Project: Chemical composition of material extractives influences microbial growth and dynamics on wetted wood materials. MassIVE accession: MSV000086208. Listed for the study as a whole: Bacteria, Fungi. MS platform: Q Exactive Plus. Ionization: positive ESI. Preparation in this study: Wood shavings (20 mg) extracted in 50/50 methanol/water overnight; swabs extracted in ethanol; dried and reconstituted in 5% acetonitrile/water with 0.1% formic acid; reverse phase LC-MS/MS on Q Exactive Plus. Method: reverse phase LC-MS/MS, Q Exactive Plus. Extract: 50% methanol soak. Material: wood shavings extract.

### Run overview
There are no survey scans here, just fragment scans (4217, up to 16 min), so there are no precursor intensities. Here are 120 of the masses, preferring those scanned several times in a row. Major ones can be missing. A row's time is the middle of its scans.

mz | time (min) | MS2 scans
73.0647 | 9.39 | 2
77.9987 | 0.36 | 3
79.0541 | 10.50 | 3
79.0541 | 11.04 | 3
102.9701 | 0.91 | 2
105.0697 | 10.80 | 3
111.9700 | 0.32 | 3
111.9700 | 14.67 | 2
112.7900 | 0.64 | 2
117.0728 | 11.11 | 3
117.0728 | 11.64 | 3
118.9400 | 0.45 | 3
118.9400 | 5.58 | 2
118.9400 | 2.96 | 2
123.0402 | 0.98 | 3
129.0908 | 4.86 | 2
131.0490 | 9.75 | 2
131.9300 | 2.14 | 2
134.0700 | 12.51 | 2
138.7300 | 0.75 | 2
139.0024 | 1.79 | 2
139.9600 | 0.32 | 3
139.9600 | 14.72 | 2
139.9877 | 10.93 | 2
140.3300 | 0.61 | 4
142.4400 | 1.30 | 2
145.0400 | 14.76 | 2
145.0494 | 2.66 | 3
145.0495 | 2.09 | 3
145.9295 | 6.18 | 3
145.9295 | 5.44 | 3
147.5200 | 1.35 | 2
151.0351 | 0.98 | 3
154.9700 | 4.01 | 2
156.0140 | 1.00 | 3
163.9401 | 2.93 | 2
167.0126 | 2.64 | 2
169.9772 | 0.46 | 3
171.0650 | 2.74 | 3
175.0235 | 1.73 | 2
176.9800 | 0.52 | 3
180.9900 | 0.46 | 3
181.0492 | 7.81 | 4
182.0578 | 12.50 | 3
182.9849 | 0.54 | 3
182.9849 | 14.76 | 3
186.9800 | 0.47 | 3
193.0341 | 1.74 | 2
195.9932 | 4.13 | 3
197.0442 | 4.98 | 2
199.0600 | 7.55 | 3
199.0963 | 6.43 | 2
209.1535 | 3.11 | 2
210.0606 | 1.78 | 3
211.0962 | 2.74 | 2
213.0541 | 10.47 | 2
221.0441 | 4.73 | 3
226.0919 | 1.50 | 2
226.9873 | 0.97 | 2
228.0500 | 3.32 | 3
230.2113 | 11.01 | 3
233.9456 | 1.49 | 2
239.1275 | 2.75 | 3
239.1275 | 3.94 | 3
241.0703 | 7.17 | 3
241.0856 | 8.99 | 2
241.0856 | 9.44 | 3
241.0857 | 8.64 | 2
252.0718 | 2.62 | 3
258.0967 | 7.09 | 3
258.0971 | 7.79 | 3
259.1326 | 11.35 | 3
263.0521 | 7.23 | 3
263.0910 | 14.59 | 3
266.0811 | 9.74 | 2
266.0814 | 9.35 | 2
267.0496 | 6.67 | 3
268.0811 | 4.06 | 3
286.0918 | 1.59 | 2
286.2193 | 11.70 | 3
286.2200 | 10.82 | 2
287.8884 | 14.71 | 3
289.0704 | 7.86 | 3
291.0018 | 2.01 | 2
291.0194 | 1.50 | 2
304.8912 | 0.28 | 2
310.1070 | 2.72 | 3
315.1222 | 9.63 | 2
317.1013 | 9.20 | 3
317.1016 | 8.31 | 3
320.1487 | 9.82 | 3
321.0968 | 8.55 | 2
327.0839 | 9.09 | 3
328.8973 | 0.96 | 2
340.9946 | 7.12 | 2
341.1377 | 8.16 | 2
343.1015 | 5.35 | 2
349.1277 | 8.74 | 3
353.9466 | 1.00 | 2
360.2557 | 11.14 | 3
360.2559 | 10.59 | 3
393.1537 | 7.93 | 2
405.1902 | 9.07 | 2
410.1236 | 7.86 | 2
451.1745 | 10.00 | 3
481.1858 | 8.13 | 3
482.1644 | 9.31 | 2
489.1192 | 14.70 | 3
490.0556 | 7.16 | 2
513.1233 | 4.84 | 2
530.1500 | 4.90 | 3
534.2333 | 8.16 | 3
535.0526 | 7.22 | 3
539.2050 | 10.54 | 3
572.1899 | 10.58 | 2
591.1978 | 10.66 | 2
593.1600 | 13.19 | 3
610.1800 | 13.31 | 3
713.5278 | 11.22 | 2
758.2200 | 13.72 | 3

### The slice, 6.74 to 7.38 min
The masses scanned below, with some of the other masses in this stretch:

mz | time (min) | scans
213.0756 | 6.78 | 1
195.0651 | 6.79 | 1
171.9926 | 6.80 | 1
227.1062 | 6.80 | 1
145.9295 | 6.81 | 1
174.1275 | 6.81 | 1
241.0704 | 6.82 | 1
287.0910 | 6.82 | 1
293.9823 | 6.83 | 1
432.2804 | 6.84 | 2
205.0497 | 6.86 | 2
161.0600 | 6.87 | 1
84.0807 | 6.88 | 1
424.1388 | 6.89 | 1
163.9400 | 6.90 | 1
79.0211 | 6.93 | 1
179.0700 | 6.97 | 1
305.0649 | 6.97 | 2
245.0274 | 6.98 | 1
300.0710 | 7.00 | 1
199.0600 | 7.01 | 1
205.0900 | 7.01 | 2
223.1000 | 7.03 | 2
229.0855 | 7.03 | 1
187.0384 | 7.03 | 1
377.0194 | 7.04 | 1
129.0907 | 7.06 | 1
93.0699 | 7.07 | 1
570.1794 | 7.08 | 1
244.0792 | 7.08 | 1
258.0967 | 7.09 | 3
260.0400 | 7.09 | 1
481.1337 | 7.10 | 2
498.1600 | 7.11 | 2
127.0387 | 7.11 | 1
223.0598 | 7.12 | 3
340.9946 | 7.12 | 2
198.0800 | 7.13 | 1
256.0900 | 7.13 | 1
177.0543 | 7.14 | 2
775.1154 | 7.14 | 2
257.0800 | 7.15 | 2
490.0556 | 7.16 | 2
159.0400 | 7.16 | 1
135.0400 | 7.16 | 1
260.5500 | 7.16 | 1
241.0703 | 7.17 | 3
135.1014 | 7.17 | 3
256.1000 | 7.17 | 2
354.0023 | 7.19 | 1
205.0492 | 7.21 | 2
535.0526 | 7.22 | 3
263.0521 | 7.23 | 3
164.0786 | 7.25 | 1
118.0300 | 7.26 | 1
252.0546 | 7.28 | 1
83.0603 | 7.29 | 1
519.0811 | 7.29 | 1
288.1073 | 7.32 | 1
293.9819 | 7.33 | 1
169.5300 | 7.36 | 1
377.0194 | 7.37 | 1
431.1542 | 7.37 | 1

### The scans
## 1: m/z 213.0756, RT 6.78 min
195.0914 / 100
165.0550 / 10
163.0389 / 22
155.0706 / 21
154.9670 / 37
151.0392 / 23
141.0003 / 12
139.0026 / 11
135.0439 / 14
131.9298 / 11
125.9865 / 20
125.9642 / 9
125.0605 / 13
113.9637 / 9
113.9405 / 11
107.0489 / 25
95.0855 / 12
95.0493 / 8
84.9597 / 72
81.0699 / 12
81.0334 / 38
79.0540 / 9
Likely formula C10H12O5 ([M+H]+, ion C10H13O5+).

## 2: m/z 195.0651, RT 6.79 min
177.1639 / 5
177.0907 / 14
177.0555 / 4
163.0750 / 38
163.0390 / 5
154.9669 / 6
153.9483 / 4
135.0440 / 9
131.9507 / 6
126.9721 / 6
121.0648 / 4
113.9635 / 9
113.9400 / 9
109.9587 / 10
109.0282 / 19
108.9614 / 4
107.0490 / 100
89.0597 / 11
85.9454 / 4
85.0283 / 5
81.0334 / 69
Likely formula C10H10O4 ([M+H]+, ion C10H11O4+). Confidence 0.95.
Annotated peaks: 177.0555 = C10H9O3+ (H2O lost) | 163.0390 = C9H7O3+ (CH4O lost) | 135.0440 = C8H7O2+ (C2H4O2 lost) | 121.0648 = C8H9O+ (C2H2O3 lost) | 109.0282 = C6H5O2+ (C4H6O2 lost) | 107.0490 = C7H7O+ (C3H4O3 lost) | 85.0283 = C4H5O2+ | 81.0334 = C5H5O+

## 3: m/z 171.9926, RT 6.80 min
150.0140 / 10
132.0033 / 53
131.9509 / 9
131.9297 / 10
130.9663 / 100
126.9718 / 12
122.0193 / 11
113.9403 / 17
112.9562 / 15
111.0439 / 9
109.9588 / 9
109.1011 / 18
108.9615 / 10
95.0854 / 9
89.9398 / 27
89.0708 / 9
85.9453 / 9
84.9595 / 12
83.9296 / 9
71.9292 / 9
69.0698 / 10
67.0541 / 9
Reads as inorganic or metal-containing ion. Confidence 0.80.

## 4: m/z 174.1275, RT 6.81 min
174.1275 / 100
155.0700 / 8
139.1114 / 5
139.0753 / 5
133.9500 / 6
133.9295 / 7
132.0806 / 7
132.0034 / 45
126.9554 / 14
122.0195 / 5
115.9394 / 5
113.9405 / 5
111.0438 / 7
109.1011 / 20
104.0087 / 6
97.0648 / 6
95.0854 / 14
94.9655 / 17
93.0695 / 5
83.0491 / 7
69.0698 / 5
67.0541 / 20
Tentative composition C12H16N+. This scan alone may not settle the call.

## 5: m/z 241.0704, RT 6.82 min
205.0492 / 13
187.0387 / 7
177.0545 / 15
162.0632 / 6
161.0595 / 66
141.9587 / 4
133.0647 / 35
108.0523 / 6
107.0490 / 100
Tentatively Eucomic acid, O=C(O)CC(O)(Cc1ccc(O)cc1)C(=O)O (C11H12O6, [M+H]+). Confidence 0.62. Likely class: Phenylpropanoic acids.
Annotated peaks: 205.0492 = C11H9O4+ (2 H2O lost) | 187.0387 = C11H7O3+ (3 H2O lost) | 177.0545 = C10H9O3+ (CH2O2 + H2O lost) | 161.0595 = C10H9O2+ (CH4O4 lost) | 133.0647 = C9H9O+ | 107.0490 = C7H7O+
Candidates for C11H12O6 [M+H]+, with the chance of each: 62% Eucomic acid, O=C(O)CC(O)(Cc1ccc(O)cc1)C(=O)O | 4% 2-hydroxy-2-[2-(4-hydroxyphenyl)ethyl]propanedioic acid, O=C(O)C(O)(CCc1ccc(O)cc1)C(=O)O | 3% O=C(O)C(Cc1ccc(O)c(CO)c1)C(=O)O | 31% something else

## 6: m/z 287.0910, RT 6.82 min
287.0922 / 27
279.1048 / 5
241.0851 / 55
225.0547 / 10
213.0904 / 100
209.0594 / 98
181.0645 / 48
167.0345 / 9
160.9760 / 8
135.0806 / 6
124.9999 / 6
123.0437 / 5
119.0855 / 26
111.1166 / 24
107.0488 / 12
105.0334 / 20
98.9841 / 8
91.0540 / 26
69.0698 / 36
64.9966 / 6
Tentatively 7-Hydroxy-6-methoxydihydroflavonol, COc1cc2c(cc1O)OC(c1ccccc1)C(O)C2=O or a related isomer (C16H14O5, [M+H]+). Confidence 0.52.
Annotated peaks: 287.0922 = C16H15O5+ (precursor) | 241.0851 = C15H13O3+ (CH2O2 lost) | 225.0547 = C14H9O3+ (C2H6O2 lost) | 213.0904 = C14H13O2+ (C2H2O3 lost) | 209.0594 = C14H9O2+ (C2H6O3 lost) | 181.0645 = C13H9O+ | 167.0345 = C8H7O4+ | 135.0806 = C9H11O+ | 123.0437 = C7H7O2+ | 119.0855 = C9H11+ | 107.0488 = C7H7O+ | 105.0334 = C7H5O+ | 91.0540 = C7H7+ | 69.0698 = C5H9+

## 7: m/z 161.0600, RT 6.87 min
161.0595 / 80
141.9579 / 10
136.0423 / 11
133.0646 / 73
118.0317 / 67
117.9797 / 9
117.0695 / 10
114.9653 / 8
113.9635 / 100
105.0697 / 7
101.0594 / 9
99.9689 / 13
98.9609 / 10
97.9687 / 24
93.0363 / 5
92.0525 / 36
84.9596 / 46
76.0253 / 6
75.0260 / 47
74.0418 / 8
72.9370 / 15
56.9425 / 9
Tentative composition C10H9O2+. Some main peaks are unassigned, so the spectrum may be mixed.

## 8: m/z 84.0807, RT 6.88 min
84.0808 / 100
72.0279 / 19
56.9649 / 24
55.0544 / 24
The ion is C5H10N+.

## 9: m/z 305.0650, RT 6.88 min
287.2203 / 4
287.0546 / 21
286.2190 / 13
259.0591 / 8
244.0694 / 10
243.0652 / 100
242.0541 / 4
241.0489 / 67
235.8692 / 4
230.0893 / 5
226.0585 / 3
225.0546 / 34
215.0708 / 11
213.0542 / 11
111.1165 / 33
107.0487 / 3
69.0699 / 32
Likely formula C15H12O7 ([M+H]+, ion C15H13O7+). Confidence 0.93.
Annotated peaks: 287.0546 = C15H11O6+ (H2O lost) | 259.0591 = C14H11O5+ (CH2O2 lost) | 243.0652 = C14H11O4+ (CH2O3 lost) | 241.0489 = C14H9O4+ (CH2O2 + H2O lost) | 225.0546 = C14H9O3+ (CH4O4 lost) | 215.0708 = C13H11O3+ (C2H2O4 lost) | 213.0542 = C13H9O3+ (C2H4O4 lost)

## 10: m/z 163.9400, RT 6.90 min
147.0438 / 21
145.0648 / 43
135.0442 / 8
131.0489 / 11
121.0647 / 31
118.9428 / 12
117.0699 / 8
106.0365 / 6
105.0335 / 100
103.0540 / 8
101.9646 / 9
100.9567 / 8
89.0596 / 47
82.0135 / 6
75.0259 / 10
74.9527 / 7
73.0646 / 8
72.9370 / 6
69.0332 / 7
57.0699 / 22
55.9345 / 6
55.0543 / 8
Reads as inorganic or metal-containing ion. Confidence 0.80.

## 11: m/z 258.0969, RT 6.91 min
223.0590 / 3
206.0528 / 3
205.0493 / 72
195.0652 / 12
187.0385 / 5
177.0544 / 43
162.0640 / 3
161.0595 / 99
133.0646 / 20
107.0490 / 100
Likely formula C11H12O6 ([M+NH4]+, ion C11H16NO6+). Confidence 0.99.
Annotated peaks: 205.0493 = C11H9O4+ (2 H2O + NH3 lost) | 195.0652 = C10H11O4+ (CH5NO2 lost) | 187.0385 = C11H7O3+ | 177.0544 = C10H9O3+ | 161.0595 = C10H9O2+ | 133.0646 = C9H9O+ | 107.0490 = C7H7O+
Candidates for C11H12O6 [M+NH4]+, with the chance of each: 33% Eucomic acid, O=C(O)CC(O)(Cc1ccc(O)cc1)C(=O)O | 67% something else

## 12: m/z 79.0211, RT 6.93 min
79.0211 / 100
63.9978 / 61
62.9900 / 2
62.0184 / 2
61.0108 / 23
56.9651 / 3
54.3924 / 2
The ion is C2H7OS+. Confidence 0.91.
Annotated peaks: 79.0211 = C2H7OS+ (precursor) | 61.0108 = C2H5S+ (H2O lost)
Candidates for C2H6OS [M+H]+, with the chance of each: 15% Dimethyl sulfoxide, C[S+](C)[O-] | 7% 2-Mercaptoethanol, OCCS | 4% methylsulfanyloxymethane, COSC | 4% C=S(C)O | 4% 1-sulfanylethanol, CC(O)S | 66% something else

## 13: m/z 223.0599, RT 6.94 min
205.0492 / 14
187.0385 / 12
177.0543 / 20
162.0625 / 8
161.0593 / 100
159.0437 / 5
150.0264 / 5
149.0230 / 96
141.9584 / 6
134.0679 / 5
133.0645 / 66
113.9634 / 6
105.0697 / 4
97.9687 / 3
Likely formula C11H10O5 ([M+H]+, ion C11H11O5+). Confidence 0.98.
Annotated peaks: 205.0492 = C11H9O4+ (H2O lost) | 187.0385 = C11H7O3+ (2 H2O lost) | 177.0543 = C10H9O3+ (CH2O2 lost) | 161.0593 = C10H9O2+ (CH2O3 lost) | 159.0437 = C10H7O2+ (CH2O2 + H2O lost) | 149.0230 = C8H5O3+ (C3H6O2 lost) | 133.0645 = C9H9O+ (C2H2O4 lost)
Candidates for C11H10O5 [M+H]+, with the chance of each: 15% 2-Succinylbenzoate, O=C(O)CCC(=O)c1ccccc1C(=O)O | 85% something else

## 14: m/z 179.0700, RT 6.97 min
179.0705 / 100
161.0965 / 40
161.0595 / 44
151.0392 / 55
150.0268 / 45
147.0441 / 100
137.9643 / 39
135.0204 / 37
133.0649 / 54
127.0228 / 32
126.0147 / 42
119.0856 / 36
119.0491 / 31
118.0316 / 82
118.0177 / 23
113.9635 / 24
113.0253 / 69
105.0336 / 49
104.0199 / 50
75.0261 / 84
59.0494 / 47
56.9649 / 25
Likely formula C10H10O3 ([M+H]+, ion C10H11O3+).

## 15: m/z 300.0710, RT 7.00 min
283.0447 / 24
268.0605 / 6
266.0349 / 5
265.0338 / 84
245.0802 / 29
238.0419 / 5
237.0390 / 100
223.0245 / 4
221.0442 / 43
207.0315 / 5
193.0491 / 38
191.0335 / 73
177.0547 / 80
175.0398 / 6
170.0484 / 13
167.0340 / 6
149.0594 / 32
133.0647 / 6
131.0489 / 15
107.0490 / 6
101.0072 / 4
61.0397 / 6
Tentative composition C12H14NO8+. Confidence 0.78.
Annotated peaks: 283.0447 = C12H11O8+ (NH3 lost) | 265.0338 = C12H9O7+ (H2O + NH3 lost) | 237.0390 = C11H9O6+ (CH5NO2 lost) | 223.0245 = C10H7O6+ (C2H7NO2 lost) | 221.0442 = C11H9O5+ (CH5NO3 lost) | 193.0491 = C10H9O4+ | 191.0335 = C10H7O4+ | 177.0547 = C10H9O3+ | 175.0398 = C10H7O3+ | 167.0340 = C8H7O4+ | 149.0594 = C9H9O2+ | 133.0647 = C9H9O+ | 131.0489 = C9H7O+ | 107.0490 = C7H7O+

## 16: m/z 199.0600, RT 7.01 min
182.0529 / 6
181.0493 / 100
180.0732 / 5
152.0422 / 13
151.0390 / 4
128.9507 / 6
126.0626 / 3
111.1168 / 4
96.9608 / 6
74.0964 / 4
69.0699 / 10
Likely formula C9H10O5 ([M+H]+, ion C9H11O5+). Confidence 0.96. Likely class: Benzene and substituted derivatives.
Annotated peaks: 181.0493 = C9H9O4+ (H2O lost) | 69.0699 = C5H9+

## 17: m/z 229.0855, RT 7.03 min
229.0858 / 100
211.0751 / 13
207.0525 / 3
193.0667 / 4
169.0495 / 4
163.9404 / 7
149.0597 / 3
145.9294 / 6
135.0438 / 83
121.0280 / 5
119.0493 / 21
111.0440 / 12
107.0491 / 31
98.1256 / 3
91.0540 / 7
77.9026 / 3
Tentatively O=C1C=C(C=Cc2ccc(O)cc2)C=C(O)C1 or a related isomer (C14H12O3, [M+H]+). Confidence 0.52. Likely class: Stilbenes.
Annotated peaks: 229.0858 = C14H13O3+ (precursor) | 211.0751 = C14H11O2+ (H2O lost) | 193.0667 = C14H9O+ (2 H2O lost) | 135.0438 = C8H7O2+ (C6H6O lost) | 121.0280 = C7H5O2+ | 119.0493 = C8H7O+ | 111.0440 = C6H7O2+ | 107.0491 = C7H7O+ | 91.0540 = C7H7+
Candidates for C14H12O3 [M+H]+, with the chance of each: 43% O=C1C=C(C=Cc2ccc(O)cc2)C=C(O)C1 | 57% something else

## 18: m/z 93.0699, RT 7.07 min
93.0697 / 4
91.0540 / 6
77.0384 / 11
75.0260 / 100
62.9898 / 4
The ion is C7H9+. Some main peaks are unassigned, so the spectrum may be mixed.

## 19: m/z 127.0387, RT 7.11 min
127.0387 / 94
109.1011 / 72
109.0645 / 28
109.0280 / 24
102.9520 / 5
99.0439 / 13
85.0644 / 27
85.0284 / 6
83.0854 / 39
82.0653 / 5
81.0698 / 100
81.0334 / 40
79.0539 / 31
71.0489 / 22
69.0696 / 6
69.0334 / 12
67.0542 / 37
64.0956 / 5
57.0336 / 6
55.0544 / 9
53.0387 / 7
Tentative composition C6H7O3+.

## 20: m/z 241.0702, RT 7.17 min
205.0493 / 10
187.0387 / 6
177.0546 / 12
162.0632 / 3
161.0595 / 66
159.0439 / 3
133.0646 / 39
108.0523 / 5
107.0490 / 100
This mass peaks at the same time as that of scan 11, and together they fit one molecule, C11H12O6, as [M+NH4]+ there and [M+H]+ here. Tentatively Eucomic acid, O=C(O)CC(O)(Cc1ccc(O)cc1)C(=O)O (C11H12O6, [M+H]+). Confidence 0.62. Likely class: Phenylpropanoic acids.
Annotated peaks: 205.0493 = C11H9O4+ (2 H2O lost) | 187.0387 = C11H7O3+ (3 H2O lost) | 177.0546 = C10H9O3+ (CH2O2 + H2O lost) | 161.0595 = C10H9O2+ (CH4O4 lost) | 133.0646 = C9H9O+ | 107.0490 = C7H7O+
Candidates for C11H12O6 [M+H]+, with the chance of each: 62% Eucomic acid, O=C(O)CC(O)(Cc1ccc(O)cc1)C(=O)O | 4% 2-hydroxy-2-[2-(4-hydroxyphenyl)ethyl]propanedioic acid, O=C(O)C(O)(CCc1ccc(O)cc1)C(=O)O | 3% O=C(O)C(Cc1ccc(O)c(CO)c1)C(=O)O | 31% something else

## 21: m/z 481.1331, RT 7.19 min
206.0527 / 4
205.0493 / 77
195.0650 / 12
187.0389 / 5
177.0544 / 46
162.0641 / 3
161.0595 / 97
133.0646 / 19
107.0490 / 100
Appears at about the same time as scan 20, and the two masses fit one molecule, C11H12O6, as [M+H]+ there and [2M+H]+ here. That would make the ion C22H25O12+.
Annotated peaks: 205.0493 = C11H9O4+ | 195.0650 = C10H11O4+ | 187.0389 = C11H7O3+ | 177.0544 = C10H9O3+ | 161.0595 = C10H9O2+ | 133.0646 = C9H9O+ | 107.0490 = C7H7O+

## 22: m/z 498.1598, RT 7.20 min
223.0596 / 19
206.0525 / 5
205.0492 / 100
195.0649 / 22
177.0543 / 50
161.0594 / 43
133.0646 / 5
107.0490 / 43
Comes out with scan 20, and the two masses fit one molecule, C11H12O6, as [M+H]+ there and [2M+NH4]+ here. So this ion is probably C22H28NO12+.
Annotated peaks: 223.0596 = C11H11O5+ | 205.0492 = C11H9O4+ | 195.0649 = C10H11O4+ | 177.0543 = C10H9O3+ | 161.0594 = C10H9O2+ | 133.0646 = C9H9O+ | 107.0490 = C7H7O+

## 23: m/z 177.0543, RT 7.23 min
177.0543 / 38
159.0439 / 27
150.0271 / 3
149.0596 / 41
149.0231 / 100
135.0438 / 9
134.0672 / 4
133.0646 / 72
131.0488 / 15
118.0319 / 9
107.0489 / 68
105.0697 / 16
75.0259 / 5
The ion is C10H9O3+. Confidence 0.96.
Annotated peaks: 177.0543 = C10H9O3+ (precursor) | 159.0439 = C10H7O2+ (H2O lost) | 149.0596 = C9H9O2+ (CO lost) | 149.0231 = C8H5O3+ (C2H4 lost) | 135.0438 = C8H7O2+ (C2H2O lost) | 133.0646 = C9H9O+ (CO2 lost) | 131.0488 = C9H7O+ (CH2O2 lost) | 107.0489 = C7H7O+ (C3H2O2 lost) | 105.0697 = C8H9+ (C2O3 lost)

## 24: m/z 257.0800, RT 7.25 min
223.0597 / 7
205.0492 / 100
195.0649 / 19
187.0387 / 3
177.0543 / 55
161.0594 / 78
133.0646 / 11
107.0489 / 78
Likely formula C13H14O4 ([M+Na]+, ion C13H14NaO4+). Another ion of the same compound would help confirm this. Confidence 0.72.
Annotated peaks: 177.0543 = C10H9O3+ (C3H5NaO lost) | 161.0594 = C10H9O2+ (C3H5NaO2 lost) | 133.0646 = C9H9O+ | 107.0489 = C7H7O+

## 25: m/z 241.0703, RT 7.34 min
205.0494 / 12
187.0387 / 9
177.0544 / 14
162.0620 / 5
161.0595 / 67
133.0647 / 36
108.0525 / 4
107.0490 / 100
This mass peaks at the same time as that of scan 11, and together they fit one molecule, C11H12O6, as [M+NH4]+ there and [M+H]+ here. Tentatively Eucomic acid, O=C(O)CC(O)(Cc1ccc(O)cc1)C(=O)O (C11H12O6, [M+H]+). Confidence 0.62. Likely class: Phenylpropanoic acids.
Annotated peaks: 205.0494 = C11H9O4+ (2 H2O lost) | 187.0387 = C11H7O3+ (3 H2O lost) | 177.0544 = C10H9O3+ (CH2O2 + H2O lost) | 161.0595 = C10H9O2+ (CH4O4 lost) | 133.0647 = C9H9O+ | 107.0490 = C7H7O+
Candidates for C11H12O6 [M+H]+, with the chance of each: 62% Eucomic acid, O=C(O)CC(O)(Cc1ccc(O)cc1)C(=O)O | 4% 2-hydroxy-2-[2-(4-hydroxyphenyl)ethyl]propanedioic acid, O=C(O)C(O)(CCc1ccc(O)cc1)C(=O)O | 3% O=C(O)C(Cc1ccc(O)c(CO)c1)C(=O)O | 31% something else

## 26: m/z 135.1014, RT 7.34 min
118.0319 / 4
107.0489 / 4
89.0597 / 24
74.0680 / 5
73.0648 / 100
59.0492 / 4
[M+H]+ of C6H14O3, probably 2-(2-Ethoxyethoxy)ethanol, CCOCCOCCO. Confidence 0.80. Likely class: Organooxygen compounds.
Annotated peaks: 89.0597 = C4H9O2+ (C2H6O lost) | 73.0648 = C4H9O+ (C2H6O2 lost) | 59.0492 = C3H7O+ (C3H8O2 lost)
Candidates for C6H14O3 [M+H]+, with the chance of each: 80% 2-(2-Ethoxyethoxy)ethanol, CCOCCOCCO | 20% something else

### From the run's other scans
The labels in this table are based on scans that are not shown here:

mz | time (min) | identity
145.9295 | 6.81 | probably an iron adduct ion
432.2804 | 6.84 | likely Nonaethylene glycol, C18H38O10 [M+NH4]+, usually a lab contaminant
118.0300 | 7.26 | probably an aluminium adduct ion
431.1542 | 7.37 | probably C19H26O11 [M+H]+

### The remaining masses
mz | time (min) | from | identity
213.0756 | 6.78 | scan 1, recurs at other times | probably C10H12O5 [M+H]+ (perhaps background, or a peak's tail)
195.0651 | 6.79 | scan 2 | probably C10H10O4 [M+H]+
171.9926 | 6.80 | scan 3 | probably an inorganic or metal-containing ion
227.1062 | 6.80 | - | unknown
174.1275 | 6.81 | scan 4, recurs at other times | tentatively C12H16N+ (perhaps background, or a peak's tail)
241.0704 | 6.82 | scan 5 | tentatively Eucomic acid, C11H12O6 [M+H]+
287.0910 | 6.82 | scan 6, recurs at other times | tentatively 7-Hydroxy-6-methoxydihydroflavonol or an isomer, C16H14O5 [M+H]+ (perhaps background, or a peak's tail)
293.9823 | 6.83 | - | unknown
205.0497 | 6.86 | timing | probably [M+H-2H2O]+ of the molecule that gives 241.0704 (tentatively Eucomic acid)
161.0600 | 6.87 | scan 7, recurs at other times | tentatively C10H9O2+ (the spectrum may be mixed) (perhaps background, or a peak's tail)
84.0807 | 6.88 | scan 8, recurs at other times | probably C5H10N+ (perhaps background, or a peak's tail)
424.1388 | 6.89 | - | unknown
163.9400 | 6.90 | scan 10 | probably an inorganic or metal-containing ion
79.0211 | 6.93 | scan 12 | C2H7OS+
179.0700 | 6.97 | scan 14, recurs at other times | probably C10H10O3 [M+H]+ (perhaps background, or a peak's tail)
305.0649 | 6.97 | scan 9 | probably C15H12O7 [M+H]+
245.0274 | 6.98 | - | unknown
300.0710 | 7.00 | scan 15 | tentatively C12H14NO8+
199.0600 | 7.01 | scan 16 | probably C9H10O5 [M+H]+
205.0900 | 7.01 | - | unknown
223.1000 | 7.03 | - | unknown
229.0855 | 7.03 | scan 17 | tentatively O=C1C=C(C=Cc2ccc(O)cc2)C=C(O)C1 or an isomer, C14H12O3 [M+H]+
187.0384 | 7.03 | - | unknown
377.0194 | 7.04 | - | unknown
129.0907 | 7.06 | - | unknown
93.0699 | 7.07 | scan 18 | probably C7H9+ (the spectrum may be mixed)
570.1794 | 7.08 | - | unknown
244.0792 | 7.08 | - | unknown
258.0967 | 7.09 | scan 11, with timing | probably [M+NH4]+ of the molecule that gives 241.0703 (tentatively Eucomic acid)
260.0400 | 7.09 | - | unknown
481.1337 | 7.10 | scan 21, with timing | probably [2M+H]+ of the molecule that gives 241.0703 (tentatively Eucomic acid)
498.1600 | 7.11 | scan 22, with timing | probably [2M+NH4]+ of the molecule that gives 241.0703 (tentatively Eucomic acid)
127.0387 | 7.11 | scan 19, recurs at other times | tentatively C6H7O3+ (perhaps background, or a peak's tail)
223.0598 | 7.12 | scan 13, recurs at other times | probably C11H10O5 [M+H]+ (perhaps background, or a peak's tail)
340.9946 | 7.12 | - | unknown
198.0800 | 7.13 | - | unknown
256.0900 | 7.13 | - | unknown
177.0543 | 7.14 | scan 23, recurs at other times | C10H9O3+ (perhaps background, or a peak's tail)
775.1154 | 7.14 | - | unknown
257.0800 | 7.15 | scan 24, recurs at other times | probably C13H14O4 [M+Na]+ (perhaps background, or a peak's tail)
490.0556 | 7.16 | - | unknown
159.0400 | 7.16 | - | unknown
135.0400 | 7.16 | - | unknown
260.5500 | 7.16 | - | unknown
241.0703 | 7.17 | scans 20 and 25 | tentatively Eucomic acid, C11H12O6 [M+H]+
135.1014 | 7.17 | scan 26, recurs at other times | likely 2-(2-Ethoxyethoxy)ethanol, C6H14O3 [M+H]+, usually a lab contaminant (perhaps background, or a peak's tail)
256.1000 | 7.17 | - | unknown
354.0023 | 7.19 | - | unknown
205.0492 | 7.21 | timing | probably [M+H-2H2O]+ of the molecule that gives 241.0703 (tentatively Eucomic acid)
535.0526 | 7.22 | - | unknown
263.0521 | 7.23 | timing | probably [M+Na]+ of the molecule that gives 241.0703 (tentatively Eucomic acid)
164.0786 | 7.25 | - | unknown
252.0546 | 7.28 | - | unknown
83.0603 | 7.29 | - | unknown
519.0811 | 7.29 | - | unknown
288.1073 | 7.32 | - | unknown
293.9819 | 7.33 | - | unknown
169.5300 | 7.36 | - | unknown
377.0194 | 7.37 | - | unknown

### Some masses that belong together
- At 6.82 min, 2 masses probably come from one molecule, tentatively Eucomic acid (C11H12O6): 241.0704 [M+H]+ and 205.0497 [M+H-2H2O]+.
- At 7.17 min, 6 masses probably come from one molecule, tentatively Eucomic acid (C11H12O6): 241.0703 [M+H]+, 263.0521 [M+Na]+, 258.0967 [M+NH4]+, 205.0492 [M+H-2H2O]+, 481.1337 [2M+H]+ and 498.1600 [2M+NH4]+.